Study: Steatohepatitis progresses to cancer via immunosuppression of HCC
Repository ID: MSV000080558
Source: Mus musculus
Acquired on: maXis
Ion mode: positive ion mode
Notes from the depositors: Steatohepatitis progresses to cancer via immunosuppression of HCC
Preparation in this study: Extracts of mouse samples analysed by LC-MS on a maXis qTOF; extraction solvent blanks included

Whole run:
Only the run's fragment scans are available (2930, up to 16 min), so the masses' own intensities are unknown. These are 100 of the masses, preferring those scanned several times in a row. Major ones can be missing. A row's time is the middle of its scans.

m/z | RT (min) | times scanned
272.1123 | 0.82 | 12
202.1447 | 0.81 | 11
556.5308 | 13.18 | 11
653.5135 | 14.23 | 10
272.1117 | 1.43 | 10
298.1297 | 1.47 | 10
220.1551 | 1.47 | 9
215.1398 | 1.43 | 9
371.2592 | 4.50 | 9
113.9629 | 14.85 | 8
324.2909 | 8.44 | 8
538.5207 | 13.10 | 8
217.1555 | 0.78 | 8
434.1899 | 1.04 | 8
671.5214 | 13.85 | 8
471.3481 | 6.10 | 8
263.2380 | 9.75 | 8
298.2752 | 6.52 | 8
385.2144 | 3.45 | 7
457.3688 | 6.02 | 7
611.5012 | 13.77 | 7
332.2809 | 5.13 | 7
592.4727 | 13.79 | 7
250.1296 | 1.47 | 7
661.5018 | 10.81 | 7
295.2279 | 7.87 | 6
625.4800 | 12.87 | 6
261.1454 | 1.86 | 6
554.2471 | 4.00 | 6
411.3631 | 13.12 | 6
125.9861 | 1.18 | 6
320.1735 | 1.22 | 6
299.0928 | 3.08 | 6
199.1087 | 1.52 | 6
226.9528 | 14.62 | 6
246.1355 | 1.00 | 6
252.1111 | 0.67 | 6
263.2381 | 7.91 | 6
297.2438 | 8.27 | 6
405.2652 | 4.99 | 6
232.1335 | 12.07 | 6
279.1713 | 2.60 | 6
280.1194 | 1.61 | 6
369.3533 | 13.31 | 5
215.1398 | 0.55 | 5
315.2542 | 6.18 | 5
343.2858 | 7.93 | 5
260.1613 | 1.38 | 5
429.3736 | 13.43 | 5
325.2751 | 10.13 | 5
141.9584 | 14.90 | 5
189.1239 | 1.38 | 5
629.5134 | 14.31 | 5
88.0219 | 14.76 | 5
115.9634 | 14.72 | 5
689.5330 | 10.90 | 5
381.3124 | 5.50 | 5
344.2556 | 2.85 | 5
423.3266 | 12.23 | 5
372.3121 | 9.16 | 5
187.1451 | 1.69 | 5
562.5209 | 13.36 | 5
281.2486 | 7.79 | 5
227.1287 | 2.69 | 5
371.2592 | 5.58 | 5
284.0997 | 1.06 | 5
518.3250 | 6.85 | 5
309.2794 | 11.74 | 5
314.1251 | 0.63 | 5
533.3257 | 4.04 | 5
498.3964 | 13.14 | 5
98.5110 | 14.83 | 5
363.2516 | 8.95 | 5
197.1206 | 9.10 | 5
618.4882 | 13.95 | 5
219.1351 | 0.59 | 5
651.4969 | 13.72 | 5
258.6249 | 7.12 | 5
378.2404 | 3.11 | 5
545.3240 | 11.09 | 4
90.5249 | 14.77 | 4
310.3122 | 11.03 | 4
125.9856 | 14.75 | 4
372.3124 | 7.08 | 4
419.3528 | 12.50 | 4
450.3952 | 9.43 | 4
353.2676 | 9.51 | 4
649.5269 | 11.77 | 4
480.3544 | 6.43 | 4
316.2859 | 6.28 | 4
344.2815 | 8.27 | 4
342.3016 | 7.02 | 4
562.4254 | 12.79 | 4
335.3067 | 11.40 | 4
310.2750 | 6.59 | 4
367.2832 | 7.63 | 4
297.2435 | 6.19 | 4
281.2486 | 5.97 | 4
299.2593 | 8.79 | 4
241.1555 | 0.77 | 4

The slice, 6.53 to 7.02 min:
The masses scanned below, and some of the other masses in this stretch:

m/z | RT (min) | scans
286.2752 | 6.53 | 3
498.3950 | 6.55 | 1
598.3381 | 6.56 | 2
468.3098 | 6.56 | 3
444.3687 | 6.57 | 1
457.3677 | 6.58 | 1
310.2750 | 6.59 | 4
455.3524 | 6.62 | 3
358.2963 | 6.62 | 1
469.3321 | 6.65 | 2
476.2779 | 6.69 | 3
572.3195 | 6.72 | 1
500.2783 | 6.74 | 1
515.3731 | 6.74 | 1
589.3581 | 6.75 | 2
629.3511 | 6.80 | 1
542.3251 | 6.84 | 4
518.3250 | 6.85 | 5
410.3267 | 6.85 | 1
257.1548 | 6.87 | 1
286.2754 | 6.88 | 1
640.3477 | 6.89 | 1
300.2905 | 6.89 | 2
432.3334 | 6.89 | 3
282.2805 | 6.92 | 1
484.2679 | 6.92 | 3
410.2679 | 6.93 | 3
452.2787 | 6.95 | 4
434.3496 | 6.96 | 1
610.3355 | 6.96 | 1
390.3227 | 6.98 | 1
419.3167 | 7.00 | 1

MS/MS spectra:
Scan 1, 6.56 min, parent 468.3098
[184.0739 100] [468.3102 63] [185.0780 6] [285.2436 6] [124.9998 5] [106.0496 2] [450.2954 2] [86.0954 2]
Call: The ion is C22H47NO7P+. Estimated probability 1.00.
Peak assignments:
468.3102: precursor
285.2436: C17H33O3+
184.0739: C5H15NO4P+
124.9998: C2H6O4P+

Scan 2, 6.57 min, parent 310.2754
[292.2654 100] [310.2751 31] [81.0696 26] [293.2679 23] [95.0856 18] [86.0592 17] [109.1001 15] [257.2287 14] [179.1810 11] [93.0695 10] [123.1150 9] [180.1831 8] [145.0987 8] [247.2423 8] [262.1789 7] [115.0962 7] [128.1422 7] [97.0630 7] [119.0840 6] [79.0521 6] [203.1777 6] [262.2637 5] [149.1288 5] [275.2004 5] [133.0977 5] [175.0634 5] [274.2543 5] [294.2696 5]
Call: The ion is C19H36NO2+. A better scan would help confirm this.

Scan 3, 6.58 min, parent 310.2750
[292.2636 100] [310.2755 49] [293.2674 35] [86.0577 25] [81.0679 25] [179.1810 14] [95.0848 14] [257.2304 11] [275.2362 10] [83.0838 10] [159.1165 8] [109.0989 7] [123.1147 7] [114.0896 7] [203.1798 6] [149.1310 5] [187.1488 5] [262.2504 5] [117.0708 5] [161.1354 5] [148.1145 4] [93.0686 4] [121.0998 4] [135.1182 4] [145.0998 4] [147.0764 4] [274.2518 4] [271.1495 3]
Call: The ion is C19H36NO2+. A better scan would help confirm this. Estimated probability 0.97.
Peak assignments:
310.2755: precursor
292.2636: C19H34NO+ (loss of H2O)
275.2362: C19H31O+ (loss of H2O + NH3)
159.1165: C12H15+
95.0848: C7H11+

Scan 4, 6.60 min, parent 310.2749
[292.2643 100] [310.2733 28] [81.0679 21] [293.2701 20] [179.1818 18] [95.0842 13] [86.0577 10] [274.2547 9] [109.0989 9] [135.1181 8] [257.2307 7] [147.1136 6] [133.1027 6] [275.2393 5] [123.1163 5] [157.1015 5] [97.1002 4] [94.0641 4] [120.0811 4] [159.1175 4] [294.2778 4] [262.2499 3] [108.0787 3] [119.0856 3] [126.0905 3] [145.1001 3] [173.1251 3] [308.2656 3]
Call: The ion is C19H36NO2+. A better scan would help confirm this. Estimated probability 0.97.
Peak assignments:
310.2733: precursor
292.2643: C19H34NO+ (loss of H2O)
157.1015: C12H13+
123.1163: C9H15+
97.1002: C7H13+

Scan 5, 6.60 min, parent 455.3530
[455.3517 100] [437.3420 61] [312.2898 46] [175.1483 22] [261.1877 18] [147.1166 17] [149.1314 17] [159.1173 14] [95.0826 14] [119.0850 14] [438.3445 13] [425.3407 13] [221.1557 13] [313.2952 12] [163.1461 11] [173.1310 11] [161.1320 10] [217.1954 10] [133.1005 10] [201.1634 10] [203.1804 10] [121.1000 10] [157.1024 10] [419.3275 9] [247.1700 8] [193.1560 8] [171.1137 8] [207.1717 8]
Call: C30H47O3+; most likely C30H46O3 as [M+H]+. No structure assigned.

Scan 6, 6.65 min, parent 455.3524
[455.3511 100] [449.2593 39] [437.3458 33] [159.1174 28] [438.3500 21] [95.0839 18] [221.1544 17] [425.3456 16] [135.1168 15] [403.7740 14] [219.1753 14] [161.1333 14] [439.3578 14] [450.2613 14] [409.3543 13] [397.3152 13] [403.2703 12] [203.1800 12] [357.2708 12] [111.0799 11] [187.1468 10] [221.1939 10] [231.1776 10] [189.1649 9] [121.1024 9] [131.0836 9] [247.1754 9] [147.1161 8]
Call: The ion is C30H47O3+.

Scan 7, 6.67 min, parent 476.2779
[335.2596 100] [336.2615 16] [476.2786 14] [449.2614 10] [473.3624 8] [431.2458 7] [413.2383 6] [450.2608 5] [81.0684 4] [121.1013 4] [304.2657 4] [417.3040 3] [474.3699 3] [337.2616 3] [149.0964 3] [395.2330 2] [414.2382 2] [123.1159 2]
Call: Fragments are those of a lysophosphatidylethanolamine. Mass fits LPE 18:3, C23H42NO7P, as [M+H]+. Double-bond position and branching are not determined.
Peak assignments:
476.2786: precursor
450.2608: C21H41NO7P+ (loss of C2H2)
335.2596: C21H35O3+
121.1013: C9H13+

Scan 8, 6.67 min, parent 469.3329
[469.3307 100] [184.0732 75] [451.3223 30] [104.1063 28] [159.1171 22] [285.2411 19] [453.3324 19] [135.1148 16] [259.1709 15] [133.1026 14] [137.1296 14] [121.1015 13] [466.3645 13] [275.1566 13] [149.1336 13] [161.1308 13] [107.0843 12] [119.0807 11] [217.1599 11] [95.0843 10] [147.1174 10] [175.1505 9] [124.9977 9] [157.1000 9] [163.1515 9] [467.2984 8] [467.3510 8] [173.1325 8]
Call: Precursor loses H2O to 451.3223. By mass alone: 173.1325 C13H17+, 159.1171 C12H15+, 147.1174 C11H15+, 121.1015 C9H13+, 119.0807 C4H11N2O2+, 104.1063 C5H14NO+.

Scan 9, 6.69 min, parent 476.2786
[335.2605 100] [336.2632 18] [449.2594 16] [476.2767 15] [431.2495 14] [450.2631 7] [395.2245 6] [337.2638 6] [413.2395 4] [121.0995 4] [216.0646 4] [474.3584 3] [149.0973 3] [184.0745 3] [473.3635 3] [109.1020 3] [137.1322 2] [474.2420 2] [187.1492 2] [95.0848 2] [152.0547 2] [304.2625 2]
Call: Lipid: LPE 18:3 (C23H42NO7P, [M+H]+).

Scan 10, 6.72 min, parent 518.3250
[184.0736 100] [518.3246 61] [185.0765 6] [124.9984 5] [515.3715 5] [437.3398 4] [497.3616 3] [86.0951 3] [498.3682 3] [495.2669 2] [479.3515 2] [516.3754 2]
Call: A weak lead: LPC 18:3, C26H48NO7P, [M+H]+. A better scan would help confirm this. Estimated probability 0.54.
Peak assignments:
518.3246: precursor
184.0736: C5H15NO4P+

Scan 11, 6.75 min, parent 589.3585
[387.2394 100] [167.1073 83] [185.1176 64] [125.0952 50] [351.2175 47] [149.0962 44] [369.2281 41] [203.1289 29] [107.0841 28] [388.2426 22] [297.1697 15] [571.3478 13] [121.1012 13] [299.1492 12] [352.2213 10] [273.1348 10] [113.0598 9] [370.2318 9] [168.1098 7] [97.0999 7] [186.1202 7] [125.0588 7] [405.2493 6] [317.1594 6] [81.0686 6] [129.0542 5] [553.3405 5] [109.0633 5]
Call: Precursor loses H2O to 571.3478. By mass alone: 167.1073 C10H15O2+, 149.0962 C10H13O+, 121.1012 C9H13+, 113.0598 C6H9O2+.

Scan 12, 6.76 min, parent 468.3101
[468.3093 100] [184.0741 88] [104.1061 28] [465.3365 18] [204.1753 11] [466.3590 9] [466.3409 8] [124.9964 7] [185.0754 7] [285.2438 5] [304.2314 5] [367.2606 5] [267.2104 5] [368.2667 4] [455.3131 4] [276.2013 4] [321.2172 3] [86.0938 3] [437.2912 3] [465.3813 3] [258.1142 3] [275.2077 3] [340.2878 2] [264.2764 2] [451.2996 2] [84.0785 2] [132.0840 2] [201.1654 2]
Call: Level 3: LPC 14:0 | C22H46NO7P | [M+H]+. The spectrum gives chain length, not branching or attachment site.
Peak assignments:
468.3093: precursor
367.2606: C18H40O5P+
285.2438: C17H33O3+
204.1753: C14H22N+
184.0741: C5H15NO4P+
104.1061: C5H14NO+

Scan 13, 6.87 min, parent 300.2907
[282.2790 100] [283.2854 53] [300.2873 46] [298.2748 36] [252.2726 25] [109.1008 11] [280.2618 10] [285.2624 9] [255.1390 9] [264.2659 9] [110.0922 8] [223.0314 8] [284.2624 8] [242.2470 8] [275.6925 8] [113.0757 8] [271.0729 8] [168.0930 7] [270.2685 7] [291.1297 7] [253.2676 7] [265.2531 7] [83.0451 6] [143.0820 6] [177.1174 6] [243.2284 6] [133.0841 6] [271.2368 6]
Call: The ion is C18H38NO2+. Estimated probability 1.00.
Peak assignments:
300.2873: precursor
282.2790: C18H36NO+ (loss of H2O)
265.2531: C18H33O+ (loss of H2O + NH3)
242.2470: C15H32NO+ (loss of C3H6O)
109.1008: C8H13+

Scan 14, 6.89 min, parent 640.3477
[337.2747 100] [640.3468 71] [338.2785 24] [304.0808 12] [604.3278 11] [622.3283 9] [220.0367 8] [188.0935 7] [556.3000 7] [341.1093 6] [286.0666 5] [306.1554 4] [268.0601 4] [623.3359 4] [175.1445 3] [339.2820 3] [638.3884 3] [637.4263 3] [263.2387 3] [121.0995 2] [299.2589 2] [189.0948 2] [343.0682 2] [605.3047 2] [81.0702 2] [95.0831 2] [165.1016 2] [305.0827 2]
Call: C29H55NO12P+; most likely C29H54NO12P as [M+H]+. No structure assigned. Estimated probability 0.95. Class: Glycerophospholipids.
Possible structures for C29H54NO12P [M+H]+ (probability):
CCCCCC=CCC=CCCCCCCCC(=O)OC(CO)COP(=O)(O)OCCNCC1(O)OCC(O)C(O)C1O 0.19
CCCCCC=CCC=CCCCCCCCC(=O)OCC(O)COP(=O)(O)OCCNCC1(O)OCC(O)C(O)C1O 0.18
not listed 0.63
Peak assignments:
640.3468: precursor
337.2747: C21H37O3+
220.0367: C7H11NO5P+

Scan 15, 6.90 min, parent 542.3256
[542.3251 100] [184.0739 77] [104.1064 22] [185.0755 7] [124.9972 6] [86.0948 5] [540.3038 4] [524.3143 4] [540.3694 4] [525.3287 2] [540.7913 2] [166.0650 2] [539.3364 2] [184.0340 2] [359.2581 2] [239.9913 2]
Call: Level 3: LPC 20:5 | C28H48NO7P | [M+H]+.
Peak assignments:
542.3251: precursor
524.3143: C28H47NO6P+ (loss of H2O)
184.0739: C5H15NO4P+
104.1064: C5H14NO+

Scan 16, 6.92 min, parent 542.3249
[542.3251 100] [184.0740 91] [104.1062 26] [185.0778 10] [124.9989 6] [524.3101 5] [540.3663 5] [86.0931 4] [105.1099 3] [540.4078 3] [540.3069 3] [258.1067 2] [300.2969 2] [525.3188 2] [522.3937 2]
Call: LPC 20:5, C28H48NO7P, [M+H]+; lysophosphatidylcholine by its class-specific fragments. Double-bond position and branching are not determined.
Peak assignments:
542.3251: precursor
524.3101: C28H47NO6P+ (loss of H2O)
184.0740: C5H15NO4P+
124.9989: C2H6O4P+
104.1062: C5H14NO+

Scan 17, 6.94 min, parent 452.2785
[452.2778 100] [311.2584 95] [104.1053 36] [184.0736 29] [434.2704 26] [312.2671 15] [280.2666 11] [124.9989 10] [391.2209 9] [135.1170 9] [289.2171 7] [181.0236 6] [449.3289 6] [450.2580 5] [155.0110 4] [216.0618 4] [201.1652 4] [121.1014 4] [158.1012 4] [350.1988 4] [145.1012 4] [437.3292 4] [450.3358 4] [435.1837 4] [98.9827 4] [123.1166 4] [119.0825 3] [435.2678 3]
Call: The ion is C21H43NO7P+. Estimated probability 0.99.
Peak assignments:
452.2778: precursor
311.2584: C19H35O3+
289.2171: C19H29O2+
216.0618: C5H15NO6P+
184.0736: C5H15NO4P+
155.0110: C3H8O5P+
145.1012: C11H13+
135.1170: C10H15+
124.9989: C2H6O4P+
121.1014: C9H13+

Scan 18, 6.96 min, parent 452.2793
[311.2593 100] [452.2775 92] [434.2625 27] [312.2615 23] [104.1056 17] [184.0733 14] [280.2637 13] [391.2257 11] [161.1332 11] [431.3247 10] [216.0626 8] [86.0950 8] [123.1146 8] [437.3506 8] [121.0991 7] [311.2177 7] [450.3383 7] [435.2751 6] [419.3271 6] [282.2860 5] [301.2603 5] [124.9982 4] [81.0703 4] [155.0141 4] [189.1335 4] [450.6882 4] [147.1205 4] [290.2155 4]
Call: The ion is C21H43NO7P+. Estimated probability 0.99. Class: Glycerophospholipids.
Peak assignments:
452.2775: precursor
391.2257: C19H36O6P+ (loss of C2H7NO)
311.2593: C19H35O3+
280.2637: C18H34NO+
216.0626: C5H15NO6P+
184.0733: C5H15NO4P+
161.1332: C12H17+
81.0703: C6H9+

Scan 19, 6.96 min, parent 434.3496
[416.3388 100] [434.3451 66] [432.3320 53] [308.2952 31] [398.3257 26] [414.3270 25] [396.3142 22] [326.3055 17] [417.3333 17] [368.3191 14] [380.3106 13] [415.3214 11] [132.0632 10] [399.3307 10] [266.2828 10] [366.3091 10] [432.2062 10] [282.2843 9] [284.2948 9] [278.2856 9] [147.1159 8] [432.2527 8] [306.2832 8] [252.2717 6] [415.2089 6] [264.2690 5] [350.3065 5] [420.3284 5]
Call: The ion is C23H48NO6+.

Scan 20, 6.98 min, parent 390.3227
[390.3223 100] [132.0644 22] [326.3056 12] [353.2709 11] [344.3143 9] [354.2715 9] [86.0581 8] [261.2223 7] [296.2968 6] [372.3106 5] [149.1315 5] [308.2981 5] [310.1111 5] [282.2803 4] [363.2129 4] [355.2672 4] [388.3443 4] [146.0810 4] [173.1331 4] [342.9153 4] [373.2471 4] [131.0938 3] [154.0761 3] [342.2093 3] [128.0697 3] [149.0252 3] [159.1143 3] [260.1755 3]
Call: Tentative composition C21H44NO5+.

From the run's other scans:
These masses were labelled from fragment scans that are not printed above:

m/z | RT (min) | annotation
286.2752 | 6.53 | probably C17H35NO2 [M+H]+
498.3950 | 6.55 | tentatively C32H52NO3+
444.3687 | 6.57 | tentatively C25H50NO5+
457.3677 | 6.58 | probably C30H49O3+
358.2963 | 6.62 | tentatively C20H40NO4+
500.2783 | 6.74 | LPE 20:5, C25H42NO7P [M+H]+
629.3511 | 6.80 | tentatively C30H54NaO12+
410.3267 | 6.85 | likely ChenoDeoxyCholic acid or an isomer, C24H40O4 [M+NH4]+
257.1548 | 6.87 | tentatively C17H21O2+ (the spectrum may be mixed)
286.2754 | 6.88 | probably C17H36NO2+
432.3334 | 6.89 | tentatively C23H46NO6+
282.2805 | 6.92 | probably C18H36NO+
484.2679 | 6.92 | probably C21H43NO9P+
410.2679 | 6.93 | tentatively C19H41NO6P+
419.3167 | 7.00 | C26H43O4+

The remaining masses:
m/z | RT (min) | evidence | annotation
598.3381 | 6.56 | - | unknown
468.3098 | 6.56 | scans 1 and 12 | LPC 14:0, C22H46NO7P [M+H]+
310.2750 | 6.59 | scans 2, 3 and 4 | probably C19H36NO2+
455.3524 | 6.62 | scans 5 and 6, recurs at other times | probably C30H46O3 [M+H]+ (perhaps background, or a peak's tail)
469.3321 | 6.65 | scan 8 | unknown
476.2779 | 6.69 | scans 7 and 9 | LPE 18:3, C23H42NO7P [M+H]+
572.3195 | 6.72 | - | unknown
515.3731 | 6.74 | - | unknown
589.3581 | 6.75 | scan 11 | unknown
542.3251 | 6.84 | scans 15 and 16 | LPC 20:5, C28H48NO7P [M+H]+
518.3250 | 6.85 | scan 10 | tentatively LPC 18:3, C26H48NO7P [M+H]+
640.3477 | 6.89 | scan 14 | probably C29H54NO12P [M+H]+
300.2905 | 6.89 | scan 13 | C18H38NO2+
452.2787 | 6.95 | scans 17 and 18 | C21H43NO7P+
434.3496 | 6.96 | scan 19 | probably C23H48NO6+
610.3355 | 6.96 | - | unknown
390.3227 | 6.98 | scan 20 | tentatively C21H44NO5+